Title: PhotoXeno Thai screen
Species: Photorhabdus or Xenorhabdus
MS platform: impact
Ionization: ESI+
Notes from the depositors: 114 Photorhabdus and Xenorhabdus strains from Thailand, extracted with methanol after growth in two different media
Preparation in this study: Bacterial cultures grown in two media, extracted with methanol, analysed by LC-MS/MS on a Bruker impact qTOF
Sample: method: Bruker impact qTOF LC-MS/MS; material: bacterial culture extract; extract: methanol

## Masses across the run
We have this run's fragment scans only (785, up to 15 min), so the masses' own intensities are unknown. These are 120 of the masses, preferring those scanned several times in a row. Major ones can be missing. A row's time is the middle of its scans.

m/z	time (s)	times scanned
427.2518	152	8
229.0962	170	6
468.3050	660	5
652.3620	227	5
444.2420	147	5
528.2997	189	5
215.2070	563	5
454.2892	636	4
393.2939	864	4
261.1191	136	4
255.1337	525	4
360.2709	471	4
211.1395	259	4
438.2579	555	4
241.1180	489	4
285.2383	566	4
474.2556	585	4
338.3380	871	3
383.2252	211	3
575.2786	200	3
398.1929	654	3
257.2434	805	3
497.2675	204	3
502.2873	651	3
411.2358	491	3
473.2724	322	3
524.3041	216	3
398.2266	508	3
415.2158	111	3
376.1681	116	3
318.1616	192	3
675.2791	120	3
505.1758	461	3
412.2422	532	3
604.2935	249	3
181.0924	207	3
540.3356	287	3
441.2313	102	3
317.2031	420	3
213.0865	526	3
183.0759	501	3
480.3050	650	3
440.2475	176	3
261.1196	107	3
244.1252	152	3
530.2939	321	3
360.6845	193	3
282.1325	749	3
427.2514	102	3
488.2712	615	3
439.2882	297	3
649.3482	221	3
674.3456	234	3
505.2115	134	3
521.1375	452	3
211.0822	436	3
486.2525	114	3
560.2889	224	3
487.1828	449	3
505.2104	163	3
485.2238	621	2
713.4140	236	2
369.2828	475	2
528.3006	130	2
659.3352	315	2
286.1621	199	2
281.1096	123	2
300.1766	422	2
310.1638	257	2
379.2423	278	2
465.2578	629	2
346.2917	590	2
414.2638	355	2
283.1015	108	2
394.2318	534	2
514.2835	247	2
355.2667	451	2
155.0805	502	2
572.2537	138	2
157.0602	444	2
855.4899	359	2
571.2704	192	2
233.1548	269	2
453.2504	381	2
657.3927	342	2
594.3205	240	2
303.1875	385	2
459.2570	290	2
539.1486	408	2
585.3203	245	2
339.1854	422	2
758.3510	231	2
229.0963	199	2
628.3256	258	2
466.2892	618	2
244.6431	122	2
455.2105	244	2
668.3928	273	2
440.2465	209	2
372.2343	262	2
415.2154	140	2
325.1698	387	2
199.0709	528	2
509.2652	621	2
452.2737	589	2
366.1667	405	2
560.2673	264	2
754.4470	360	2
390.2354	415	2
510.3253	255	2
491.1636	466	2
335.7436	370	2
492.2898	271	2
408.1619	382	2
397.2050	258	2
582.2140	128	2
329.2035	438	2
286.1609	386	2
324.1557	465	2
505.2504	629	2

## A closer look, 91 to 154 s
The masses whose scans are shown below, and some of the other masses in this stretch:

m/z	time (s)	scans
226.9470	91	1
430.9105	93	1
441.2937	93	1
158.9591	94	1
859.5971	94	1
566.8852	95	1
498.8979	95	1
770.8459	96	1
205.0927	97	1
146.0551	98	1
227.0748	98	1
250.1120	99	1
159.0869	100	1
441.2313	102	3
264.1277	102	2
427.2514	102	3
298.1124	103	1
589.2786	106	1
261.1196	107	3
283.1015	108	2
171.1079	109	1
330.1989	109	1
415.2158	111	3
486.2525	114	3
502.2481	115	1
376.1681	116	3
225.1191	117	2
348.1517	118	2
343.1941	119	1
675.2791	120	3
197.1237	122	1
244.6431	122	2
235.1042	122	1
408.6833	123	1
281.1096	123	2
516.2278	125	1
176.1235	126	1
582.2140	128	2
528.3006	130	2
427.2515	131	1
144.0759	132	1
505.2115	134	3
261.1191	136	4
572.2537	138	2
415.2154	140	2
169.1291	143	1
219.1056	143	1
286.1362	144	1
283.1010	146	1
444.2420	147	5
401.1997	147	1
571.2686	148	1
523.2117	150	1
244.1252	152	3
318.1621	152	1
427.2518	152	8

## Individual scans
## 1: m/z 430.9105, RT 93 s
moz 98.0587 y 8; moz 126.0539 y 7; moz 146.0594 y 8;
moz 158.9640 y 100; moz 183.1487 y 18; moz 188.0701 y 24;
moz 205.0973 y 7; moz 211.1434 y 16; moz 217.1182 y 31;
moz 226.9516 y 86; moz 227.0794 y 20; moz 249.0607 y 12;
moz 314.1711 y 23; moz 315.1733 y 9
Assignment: Reads as salt cluster ion. A better scan would help confirm this.

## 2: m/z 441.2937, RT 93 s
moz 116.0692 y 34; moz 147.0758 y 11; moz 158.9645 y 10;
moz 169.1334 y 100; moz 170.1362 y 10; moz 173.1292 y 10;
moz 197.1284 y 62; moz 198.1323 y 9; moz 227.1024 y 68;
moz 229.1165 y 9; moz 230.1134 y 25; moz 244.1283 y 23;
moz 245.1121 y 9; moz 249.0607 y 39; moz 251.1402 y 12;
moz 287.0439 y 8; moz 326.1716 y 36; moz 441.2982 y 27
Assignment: Low-mass fragments fit 116.0692 C5H10NO2+. Candidate ion formulas, none certain: C23H41N2O6+ 0.18. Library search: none.

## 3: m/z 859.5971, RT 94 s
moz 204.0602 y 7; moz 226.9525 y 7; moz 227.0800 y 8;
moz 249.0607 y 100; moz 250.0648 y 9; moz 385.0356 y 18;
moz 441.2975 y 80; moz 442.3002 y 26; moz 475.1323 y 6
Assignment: Ion formula probably C52H84NaO8+. A better scan would help confirm this.
Assigned peaks: 249.0607: C9H13O8+
Possible structures for C26H42O4 [2M+Na]+ (probability): Diisononyl phthalate, CC(C)CCCCCCOC(=O)c1ccccc1C(=O)OCCCCCCC(C)C, p=21%; bis(2,4-dimethylheptyl) benzene-1,2-dicarboxylate, CCCC(C)CC(C)COC(=O)c1ccccc1C(=O)OCC(C)CC(C)CCC, p=8%; Bis(3,5,5-trimethylhexyl) phthalate, CC(CCOC(=O)c1ccccc1C(=O)OCCC(C)CC(C)(C)C)CC(C)(C)C, p=7%; Dinonyl phthalate, CCCCCCCCCOC(=O)c1ccccc1C(=O)OCCCCCCCCC, p=4%; bis(2,6-dimethylheptyl) benzene-1,2-dicarboxylate, CC(C)CCCC(C)COC(=O)c1ccccc1C(=O)OCC(C)CCCC(C)C, p=3%; not listed, p=57%

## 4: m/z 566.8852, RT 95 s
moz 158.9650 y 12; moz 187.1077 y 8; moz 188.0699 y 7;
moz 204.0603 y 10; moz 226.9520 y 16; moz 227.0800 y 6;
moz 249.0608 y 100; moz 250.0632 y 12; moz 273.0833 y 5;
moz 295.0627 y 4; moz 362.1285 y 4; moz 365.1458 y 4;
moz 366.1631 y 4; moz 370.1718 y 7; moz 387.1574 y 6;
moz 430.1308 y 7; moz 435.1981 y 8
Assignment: Reads as salt cluster ion. A better scan would help confirm this.

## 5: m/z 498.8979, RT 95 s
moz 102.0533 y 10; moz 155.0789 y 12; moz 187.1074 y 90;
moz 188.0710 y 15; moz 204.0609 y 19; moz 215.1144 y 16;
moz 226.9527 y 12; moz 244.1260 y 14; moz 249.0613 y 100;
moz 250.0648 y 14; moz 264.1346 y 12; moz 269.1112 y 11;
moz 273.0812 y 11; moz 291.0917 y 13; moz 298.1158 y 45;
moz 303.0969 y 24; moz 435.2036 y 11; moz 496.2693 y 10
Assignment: Reads as salt cluster ion. A better scan would help confirm this.

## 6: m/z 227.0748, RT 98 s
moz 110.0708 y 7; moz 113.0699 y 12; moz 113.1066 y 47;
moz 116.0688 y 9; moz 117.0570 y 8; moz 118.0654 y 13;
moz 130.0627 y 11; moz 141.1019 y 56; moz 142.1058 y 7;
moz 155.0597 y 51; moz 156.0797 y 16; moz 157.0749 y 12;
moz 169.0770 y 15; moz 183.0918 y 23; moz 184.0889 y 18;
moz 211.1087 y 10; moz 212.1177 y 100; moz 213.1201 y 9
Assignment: Composition C11H12N2NaO2+; not identified further. This ion alone may not settle the call. Much of the strong signal is not assigned to this ion.

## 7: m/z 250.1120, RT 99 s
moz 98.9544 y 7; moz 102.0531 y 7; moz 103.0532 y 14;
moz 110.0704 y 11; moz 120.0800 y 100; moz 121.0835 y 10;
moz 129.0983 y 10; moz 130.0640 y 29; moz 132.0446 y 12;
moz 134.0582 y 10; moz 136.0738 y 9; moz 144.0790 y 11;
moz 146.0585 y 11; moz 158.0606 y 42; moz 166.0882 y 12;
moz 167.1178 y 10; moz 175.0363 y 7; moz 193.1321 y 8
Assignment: Low-mass fragments fit 102.0531 C4H8NO2+. Formula: undetermined. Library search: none.

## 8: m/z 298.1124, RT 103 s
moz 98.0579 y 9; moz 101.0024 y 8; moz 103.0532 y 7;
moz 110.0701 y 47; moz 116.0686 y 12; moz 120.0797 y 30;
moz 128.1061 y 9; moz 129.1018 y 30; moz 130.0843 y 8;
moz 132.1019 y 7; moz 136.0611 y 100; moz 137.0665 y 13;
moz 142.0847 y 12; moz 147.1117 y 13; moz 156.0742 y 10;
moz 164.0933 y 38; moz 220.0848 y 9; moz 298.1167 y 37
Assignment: Ion formula probably C11H16N5O5+. A better scan would help confirm this.
Assigned peaks: 156.0742: C6H10N3O2+ (loss of C5H6N2O3); 142.0847: C7H12NO2+ (loss of C4H4N4O3); 136.0611: C5H6N5+ (loss of C6H10O5); 129.1018: C6H13N2O+ (loss of C5H3N3O4); 128.1061: C7H14NO+ (loss of C4H2N4O4); 110.0701: C5H8N3+ (loss of C6H8N2O5); 103.0532: C8H7+ (loss of C3H9N5O5)

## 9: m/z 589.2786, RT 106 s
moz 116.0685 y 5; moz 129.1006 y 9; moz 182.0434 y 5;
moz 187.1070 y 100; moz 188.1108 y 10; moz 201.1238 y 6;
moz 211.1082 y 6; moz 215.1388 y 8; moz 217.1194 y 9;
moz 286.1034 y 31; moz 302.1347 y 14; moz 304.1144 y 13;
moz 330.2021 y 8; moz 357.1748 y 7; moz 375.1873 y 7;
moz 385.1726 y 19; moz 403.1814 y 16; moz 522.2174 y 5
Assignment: Ion C24H41N6O11+, likely [M+H]+ of C24H40N6O11; structure open.
Assigned peaks: 522.2174: C23H32N5O9+; 215.1388: C10H19N2O3+; 187.1070: C8H15N2O3+; 129.1006: C6H13N2O+

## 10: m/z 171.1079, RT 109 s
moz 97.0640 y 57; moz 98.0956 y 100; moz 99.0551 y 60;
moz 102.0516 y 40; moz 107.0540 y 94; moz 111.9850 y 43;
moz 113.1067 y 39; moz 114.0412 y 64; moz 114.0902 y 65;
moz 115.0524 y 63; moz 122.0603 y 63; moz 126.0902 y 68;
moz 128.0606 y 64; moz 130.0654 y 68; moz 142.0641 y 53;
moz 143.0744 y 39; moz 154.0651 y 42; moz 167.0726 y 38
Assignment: Low-mass fragments fit 98.0956 C6H12N+. Formula: undetermined. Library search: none.

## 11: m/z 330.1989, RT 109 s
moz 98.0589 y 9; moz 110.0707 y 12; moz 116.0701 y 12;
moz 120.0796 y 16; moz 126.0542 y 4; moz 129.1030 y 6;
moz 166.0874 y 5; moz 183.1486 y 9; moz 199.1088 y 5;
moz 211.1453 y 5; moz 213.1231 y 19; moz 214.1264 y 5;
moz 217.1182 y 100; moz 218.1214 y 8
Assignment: Tentatively Ile-Pro-Thr, CCC(C)C(N)C(=O)N1CCCC1C(=O)NC(C(=O)O)C(C)O or a related isomer (C15H27N3O5, [M+H]+).
Assigned peaks: 217.1182: C9H17N2O4+ (loss of C6H11NO); 213.1231: C10H17N2O3+ (loss of C5H11NO2); 211.1453: C11H19N2O2+ (loss of C4H9NO3); 183.1486: C10H19N2O+ (loss of C5H9NO4); 129.1030: C6H13N2O+; 126.0542: C6H8NO2+; 116.0701: C5H10NO2+; 110.0707: C5H8N3+; 98.0589: C5H8NO+

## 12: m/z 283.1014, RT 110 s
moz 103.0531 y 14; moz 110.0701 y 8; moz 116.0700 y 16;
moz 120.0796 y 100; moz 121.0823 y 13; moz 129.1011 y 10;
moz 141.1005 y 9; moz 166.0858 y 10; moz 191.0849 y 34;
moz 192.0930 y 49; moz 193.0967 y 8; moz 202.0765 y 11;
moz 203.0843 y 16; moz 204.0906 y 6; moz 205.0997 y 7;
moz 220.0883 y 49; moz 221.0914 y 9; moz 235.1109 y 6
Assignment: Ion formula probably C14H16N2NaO3+. This ion alone may not settle the call.

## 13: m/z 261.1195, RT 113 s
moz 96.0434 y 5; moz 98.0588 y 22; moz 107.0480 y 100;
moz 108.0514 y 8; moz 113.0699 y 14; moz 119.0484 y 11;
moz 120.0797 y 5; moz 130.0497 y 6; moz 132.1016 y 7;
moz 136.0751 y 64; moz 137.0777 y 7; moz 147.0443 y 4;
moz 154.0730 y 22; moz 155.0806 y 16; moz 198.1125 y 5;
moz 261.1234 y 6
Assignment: Likely cyclo(tyrosyl-prolyl), O=C1NC(Cc2ccc(O)cc2)C(=O)N2CCCC12 or a close isomer (C14H16N2O3, [M+H]+). Likely class: Carboxylic acids and derivatives.
Assigned peaks: 261.1234: precursor; 155.0806: C7H11N2O2+ (loss of C7H6O); 147.0443: C9H7O2+ (loss of C5H10N2O); 136.0751: C8H10NO+ (loss of C6H7NO2); 130.0497: C5H8NO3+ (loss of C9H9N); 119.0484: C8H7O+ (loss of C6H10N2O2); 113.0699: C5H9N2O+ (loss of C9H8O2); 107.0480: C7H7O+ (loss of C7H10N2O2); 98.0588: C5H8NO+ (loss of C9H9NO2); 96.0434: C5H6NO+ (loss of C9H11NO2)

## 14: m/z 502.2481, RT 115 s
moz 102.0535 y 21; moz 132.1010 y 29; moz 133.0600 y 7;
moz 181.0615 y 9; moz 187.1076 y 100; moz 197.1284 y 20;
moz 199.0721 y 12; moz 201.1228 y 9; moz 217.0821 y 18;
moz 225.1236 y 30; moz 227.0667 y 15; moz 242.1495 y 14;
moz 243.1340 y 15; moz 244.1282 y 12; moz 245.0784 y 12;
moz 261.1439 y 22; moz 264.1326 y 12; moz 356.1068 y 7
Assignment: Ion formula probably C21H36N5O9+. A better scan would help confirm this.
Assigned peaks: 356.1068: C14H18N3O8+ (loss of C7H18N2O); 264.1326: C13H18N3O3+; 244.1282: C10H18N3O4+; 242.1495: C11H20N3O3+; 201.1228: C9H17N2O3+; 197.1284: C10H17N2O2+; 187.1076: C8H15N2O3+; 181.0615: C8H9N2O3+; 133.0600: C4H9N2O3+; 132.1010: C6H14NO2+; 102.0535: C4H8NO2+

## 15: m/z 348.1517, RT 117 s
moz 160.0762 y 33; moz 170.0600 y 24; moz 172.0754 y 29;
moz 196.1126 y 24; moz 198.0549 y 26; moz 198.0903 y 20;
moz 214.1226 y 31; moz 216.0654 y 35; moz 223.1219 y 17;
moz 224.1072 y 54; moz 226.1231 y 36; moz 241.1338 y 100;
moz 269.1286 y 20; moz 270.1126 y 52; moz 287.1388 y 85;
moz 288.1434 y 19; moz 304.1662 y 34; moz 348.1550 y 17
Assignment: Probably not a sample metabolite as such: calcium adduct ion, CaC11H29N2O6Na+.

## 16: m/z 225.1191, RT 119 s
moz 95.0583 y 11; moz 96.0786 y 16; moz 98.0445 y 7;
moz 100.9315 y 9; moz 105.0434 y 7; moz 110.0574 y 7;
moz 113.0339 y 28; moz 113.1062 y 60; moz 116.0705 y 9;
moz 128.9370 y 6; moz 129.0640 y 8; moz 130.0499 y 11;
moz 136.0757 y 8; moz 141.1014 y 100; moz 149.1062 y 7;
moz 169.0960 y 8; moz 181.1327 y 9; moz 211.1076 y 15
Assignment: Ion formula probably C11H17N2O3+. A better scan would help confirm this.
Assigned peaks: 211.1076: C10H15N2O3+ (loss of CH2); 181.1327: C10H17N2O+ (loss of CO2); 169.0960: C8H13N2O2+ (loss of C3H4O); 149.1062: C9H13N2+ (loss of C2H4O3); 141.1014: C7H13N2O+ (loss of C4H4O2); 136.0757: C8H10NO+ (loss of C3H7NO2); 130.0499: C5H8NO3+ (loss of C6H9N); 129.0640: C5H9N2O2+ (loss of C6H8O); 116.0705: C5H10NO2+ (loss of C6H7NO); 113.1062: C6H13N2+ (loss of C5H4O3); 113.0339: C4H5N2O2+ (loss of C7H12O); 105.0434: C6H5N2+ (loss of C5H12O3); 96.0786: C6H10N+ (loss of C5H7NO3); 95.0583: C5H7N2+ (loss of C6H10O3)

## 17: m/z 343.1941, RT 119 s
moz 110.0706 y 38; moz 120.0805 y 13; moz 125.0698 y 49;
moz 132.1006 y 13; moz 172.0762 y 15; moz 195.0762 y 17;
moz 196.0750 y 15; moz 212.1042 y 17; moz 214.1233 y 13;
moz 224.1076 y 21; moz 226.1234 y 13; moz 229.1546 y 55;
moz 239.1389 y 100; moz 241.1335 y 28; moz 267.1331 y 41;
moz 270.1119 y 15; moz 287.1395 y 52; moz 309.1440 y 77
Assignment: Candidate ion formulas, none certain: C15H27N4O5+ 0.15. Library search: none.

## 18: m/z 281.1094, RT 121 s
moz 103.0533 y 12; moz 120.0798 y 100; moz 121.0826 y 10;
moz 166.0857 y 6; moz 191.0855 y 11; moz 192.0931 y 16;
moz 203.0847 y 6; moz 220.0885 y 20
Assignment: Ion C13H17N2O5+, likely [M+H]+ of C13H16N2O5; structure open. A better scan would help confirm this.
Assigned peaks: 166.0857: C9H12NO2+ (loss of C4H5NO3); 103.0533: C8H7+ (loss of C5H10N2O5)

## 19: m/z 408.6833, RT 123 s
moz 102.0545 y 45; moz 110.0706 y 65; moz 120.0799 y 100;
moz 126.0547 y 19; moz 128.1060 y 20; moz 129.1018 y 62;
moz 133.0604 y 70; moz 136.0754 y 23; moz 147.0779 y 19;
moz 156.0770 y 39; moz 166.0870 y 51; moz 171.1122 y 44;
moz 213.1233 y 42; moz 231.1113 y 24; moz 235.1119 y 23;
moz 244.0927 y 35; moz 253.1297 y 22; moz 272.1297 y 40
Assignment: Low-mass fragments fit 102.0545 C4H8NO2+. Formula: undetermined. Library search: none.

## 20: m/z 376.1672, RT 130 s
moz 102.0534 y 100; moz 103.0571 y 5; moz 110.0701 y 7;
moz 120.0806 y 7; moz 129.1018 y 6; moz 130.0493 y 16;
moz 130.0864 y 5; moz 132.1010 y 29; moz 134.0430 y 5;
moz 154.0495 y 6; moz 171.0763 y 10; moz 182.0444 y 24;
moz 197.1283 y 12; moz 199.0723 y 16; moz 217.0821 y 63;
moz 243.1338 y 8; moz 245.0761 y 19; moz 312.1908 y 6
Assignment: Ion C15H26N3O8+, likely [M+H]+ of C15H25N3O8; structure open. Likely class: Polypeptides.
Assigned peaks: 245.0761: C9H13N2O6+ (loss of C6H13NO2); 243.1338: C11H19N2O4+ (loss of C4H7NO4); 197.1283: C10H17N2O2+ (loss of C5H9NO6); 182.0444: C8H8NO4+ (loss of C7H18N2O4); 171.0763: C7H11N2O3+; 154.0495: C7H8NO3+; 134.0430: C4H8NO4+; 132.1010: C6H14NO2+; 130.0864: C6H12NO2+; 130.0493: C5H8NO3+; 129.1018: C6H13N2O+; 110.0701: C5H8N3+; 102.0534: C4H8NO2+
Possible structures for C15H25N3O8 [M+H]+ (probability): Asp-Glu-Ile, CCC(C)C(NC(=O)C(CCC(=O)O)NC(=O)C(N)CC(=O)O)C(=O)O, p=7%; Asp-Glu-Leu, CC(C)CC(NC(=O)C(CCC(=O)O)NC(=O)C(N)CC(=O)O)C(=O)O, p=6%; not listed, p=87%

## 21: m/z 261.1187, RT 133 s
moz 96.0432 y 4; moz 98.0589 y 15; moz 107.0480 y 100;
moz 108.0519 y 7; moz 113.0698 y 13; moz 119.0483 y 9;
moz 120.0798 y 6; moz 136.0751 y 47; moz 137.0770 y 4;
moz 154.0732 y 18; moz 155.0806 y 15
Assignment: Likely cyclo(tyrosyl-prolyl), O=C1NC(Cc2ccc(O)cc2)C(=O)N2CCCC12 or a close isomer (C14H16N2O3, [M+H]+). Likely class: Carboxylic acids and derivatives.
Assigned peaks: 155.0806: C7H11N2O2+ (loss of C7H6O); 136.0751: C8H10NO+ (loss of C6H7NO2); 119.0483: C8H7O+ (loss of C6H10N2O2); 113.0698: C5H9N2O+ (loss of C9H8O2); 107.0480: C7H7O+ (loss of C7H10N2O2); 98.0589: C5H8NO+ (loss of C9H9NO2); 96.0432: C5H6NO+ (loss of C9H11NO2)

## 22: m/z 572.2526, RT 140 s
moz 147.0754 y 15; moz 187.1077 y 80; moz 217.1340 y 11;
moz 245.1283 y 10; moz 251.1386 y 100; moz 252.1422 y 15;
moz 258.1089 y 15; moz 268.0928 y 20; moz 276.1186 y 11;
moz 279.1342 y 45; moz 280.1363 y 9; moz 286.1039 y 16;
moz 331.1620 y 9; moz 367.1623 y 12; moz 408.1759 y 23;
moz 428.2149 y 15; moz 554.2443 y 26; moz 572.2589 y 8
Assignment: Losses from the precursor: H2O to 554.2443. Formula: undetermined. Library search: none.

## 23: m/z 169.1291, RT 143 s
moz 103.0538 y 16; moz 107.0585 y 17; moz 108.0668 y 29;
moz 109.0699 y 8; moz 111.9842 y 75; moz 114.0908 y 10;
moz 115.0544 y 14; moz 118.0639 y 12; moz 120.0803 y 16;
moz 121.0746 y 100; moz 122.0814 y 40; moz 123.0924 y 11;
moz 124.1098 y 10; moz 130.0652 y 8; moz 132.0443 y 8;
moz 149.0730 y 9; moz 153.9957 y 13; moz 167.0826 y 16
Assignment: Formula: undetermined. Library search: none.

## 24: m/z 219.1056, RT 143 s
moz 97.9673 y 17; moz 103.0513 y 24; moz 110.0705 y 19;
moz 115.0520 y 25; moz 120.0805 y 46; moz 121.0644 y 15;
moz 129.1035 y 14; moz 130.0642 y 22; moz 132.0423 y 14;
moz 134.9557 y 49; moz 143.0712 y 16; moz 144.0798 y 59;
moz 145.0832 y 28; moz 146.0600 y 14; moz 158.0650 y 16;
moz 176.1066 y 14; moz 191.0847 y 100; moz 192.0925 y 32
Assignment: Formula: undetermined. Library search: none.

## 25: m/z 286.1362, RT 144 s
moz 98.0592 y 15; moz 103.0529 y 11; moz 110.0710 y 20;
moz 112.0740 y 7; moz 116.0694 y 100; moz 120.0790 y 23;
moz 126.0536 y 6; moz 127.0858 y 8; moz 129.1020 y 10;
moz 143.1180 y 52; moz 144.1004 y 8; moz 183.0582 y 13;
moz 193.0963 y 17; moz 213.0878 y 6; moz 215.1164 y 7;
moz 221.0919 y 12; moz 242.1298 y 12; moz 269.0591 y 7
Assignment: Low-mass fragments fit 116.0694 C5H10NO2+. Formula: undetermined. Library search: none.

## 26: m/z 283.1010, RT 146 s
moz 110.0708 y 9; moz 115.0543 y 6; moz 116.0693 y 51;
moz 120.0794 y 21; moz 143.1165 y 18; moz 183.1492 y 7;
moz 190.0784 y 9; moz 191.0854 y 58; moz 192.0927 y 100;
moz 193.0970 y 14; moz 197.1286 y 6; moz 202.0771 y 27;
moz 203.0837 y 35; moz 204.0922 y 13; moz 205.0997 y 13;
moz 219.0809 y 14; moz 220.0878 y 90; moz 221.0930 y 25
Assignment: Composition C14H16N2NaO3+; not identified further. This ion alone may not settle the call.

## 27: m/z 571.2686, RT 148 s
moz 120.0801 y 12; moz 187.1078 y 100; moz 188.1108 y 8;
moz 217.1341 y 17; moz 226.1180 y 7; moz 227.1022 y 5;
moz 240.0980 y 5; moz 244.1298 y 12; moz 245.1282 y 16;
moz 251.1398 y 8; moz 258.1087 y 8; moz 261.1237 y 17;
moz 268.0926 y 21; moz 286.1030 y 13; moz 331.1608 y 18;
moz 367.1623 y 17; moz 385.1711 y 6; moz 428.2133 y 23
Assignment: Ion formula probably C24H39N6O10+. A better scan would help confirm this.
Assigned peaks: 226.1180: C10H16N3O3+; 217.1341: C13H17N2O+; 187.1078: C8H15N2O3+

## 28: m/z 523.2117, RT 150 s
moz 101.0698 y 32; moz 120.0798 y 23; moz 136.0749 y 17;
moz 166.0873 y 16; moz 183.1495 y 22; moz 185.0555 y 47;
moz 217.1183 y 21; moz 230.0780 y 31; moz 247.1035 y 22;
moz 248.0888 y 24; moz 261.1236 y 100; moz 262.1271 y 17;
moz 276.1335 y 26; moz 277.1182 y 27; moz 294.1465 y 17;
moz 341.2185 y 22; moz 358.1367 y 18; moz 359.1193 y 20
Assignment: Ion C22H31N6O9+, likely [M+H]+ of C22H30N6O9; structure open.
Assigned peaks: 183.1495: C10H19N2O+; 136.0749: C8H10NO+; 101.0698: C4H9N2O+
Possible structures for C22H30N6O9 [M+H]+ (probability): NC(=O)CCC(NC(=O)C(CC(=O)O)NC(=O)C(N)CC(N)=O)C(=O)NC(Cc1ccccc1)C(=O)O (in silico), p=15%; not listed, p=85%

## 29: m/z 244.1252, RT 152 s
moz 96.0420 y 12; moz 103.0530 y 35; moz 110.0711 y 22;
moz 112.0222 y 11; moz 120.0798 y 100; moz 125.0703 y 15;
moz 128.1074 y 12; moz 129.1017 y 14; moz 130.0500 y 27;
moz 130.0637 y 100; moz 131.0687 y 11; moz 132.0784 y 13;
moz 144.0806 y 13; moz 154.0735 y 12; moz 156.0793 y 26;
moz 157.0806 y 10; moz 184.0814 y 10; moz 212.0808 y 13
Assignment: Formula: undetermined. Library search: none.

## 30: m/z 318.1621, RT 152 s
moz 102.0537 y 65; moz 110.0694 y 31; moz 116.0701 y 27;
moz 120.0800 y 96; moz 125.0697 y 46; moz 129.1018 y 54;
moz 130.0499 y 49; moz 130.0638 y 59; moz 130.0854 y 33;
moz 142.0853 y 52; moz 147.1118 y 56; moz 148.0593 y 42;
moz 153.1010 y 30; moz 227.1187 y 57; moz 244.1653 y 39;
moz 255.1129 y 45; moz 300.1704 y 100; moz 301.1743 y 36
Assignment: Ion formula probably C13H24N3O6+.
Assigned peaks: 244.1653: C11H22N3O3+ (loss of C2H2O3); 153.1010: C8H13N2O+ (loss of C5H11NO5); 148.0593: C5H10NO4+ (loss of C8H14N2O2); 147.1118: C6H15N2O2+ (loss of C7H9NO4); 142.0853: C7H12NO2+ (loss of C6H12N2O4); 130.0854: C6H12NO2+ (loss of C7H12N2O4); 130.0638: C9H8N+; 130.0499: C5H8NO3+ (loss of C8H16N2O3); 129.1018: C6H13N2O+ (loss of C7H11NO5); 125.0697: C6H9N2O+ (loss of C7H15NO5); 116.0701: C5H10NO2+; 110.0694: C5H8N3+; 102.0537: C4H8NO2+

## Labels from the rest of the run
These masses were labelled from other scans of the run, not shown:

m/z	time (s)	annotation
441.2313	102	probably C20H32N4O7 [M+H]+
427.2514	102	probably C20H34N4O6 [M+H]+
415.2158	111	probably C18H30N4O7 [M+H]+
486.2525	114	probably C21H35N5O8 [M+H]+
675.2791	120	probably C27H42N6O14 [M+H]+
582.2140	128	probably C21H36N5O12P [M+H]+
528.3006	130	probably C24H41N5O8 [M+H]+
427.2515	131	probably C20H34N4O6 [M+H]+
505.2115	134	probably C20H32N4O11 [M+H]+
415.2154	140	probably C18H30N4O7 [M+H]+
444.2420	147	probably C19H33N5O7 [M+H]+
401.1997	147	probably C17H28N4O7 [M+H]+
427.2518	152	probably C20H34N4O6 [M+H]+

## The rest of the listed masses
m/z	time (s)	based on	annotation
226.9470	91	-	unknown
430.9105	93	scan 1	probably a salt cluster ion
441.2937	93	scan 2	unknown
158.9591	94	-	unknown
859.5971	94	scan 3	tentatively C52H84NaO8+
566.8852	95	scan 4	probably a salt cluster ion
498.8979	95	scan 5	probably a salt cluster ion
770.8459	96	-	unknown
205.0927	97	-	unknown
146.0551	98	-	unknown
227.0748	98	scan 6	probably C11H12N2NaO2+ (the spectrum may be mixed)
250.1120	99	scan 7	unknown
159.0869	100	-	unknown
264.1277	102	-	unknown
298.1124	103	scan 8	tentatively C11H16N5O5+
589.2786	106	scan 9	probably C24H40N6O11 [M+H]+
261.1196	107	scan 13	likely cyclo(tyrosyl-prolyl) or an isomer, C14H16N2O3 [M+H]+
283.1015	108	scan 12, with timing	probably [M+Na]+ of the molecule that gives 261.1196 (likely cyclo(tyrosyl-prolyl) or an isomer)
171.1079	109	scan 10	unknown
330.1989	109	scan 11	tentatively Ile-Pro-Thr or an isomer, C15H27N3O5 [M+H]+
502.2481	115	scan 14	tentatively C21H36N5O9+
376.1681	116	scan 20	probably C15H25N3O8 [M+H]+
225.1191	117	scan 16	tentatively C11H17N2O3+
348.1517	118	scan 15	probably a calcium adduct ion
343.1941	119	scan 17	unknown
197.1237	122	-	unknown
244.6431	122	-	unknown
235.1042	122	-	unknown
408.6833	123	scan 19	unknown
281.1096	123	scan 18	probably C13H16N2O5 [M+H]+
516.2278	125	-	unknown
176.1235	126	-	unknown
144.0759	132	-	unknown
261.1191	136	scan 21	likely cyclo(tyrosyl-prolyl) or an isomer, C14H16N2O3 [M+H]+
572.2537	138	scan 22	unknown
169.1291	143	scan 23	unknown
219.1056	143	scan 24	unknown
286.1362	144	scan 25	unknown
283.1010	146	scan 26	probably C14H16N2NaO3+
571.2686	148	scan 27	tentatively C24H39N6O10+
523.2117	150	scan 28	probably C22H30N6O9 [M+H]+
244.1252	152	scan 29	unknown
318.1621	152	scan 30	tentatively C13H24N3O6+

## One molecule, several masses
- At 107 s, 2 masses probably come from one molecule, likely cyclo(tyrosyl-prolyl) or an isomer (C14H16N2O3): 261.1196 [M+H]+ and 283.1015 [M+Na]+.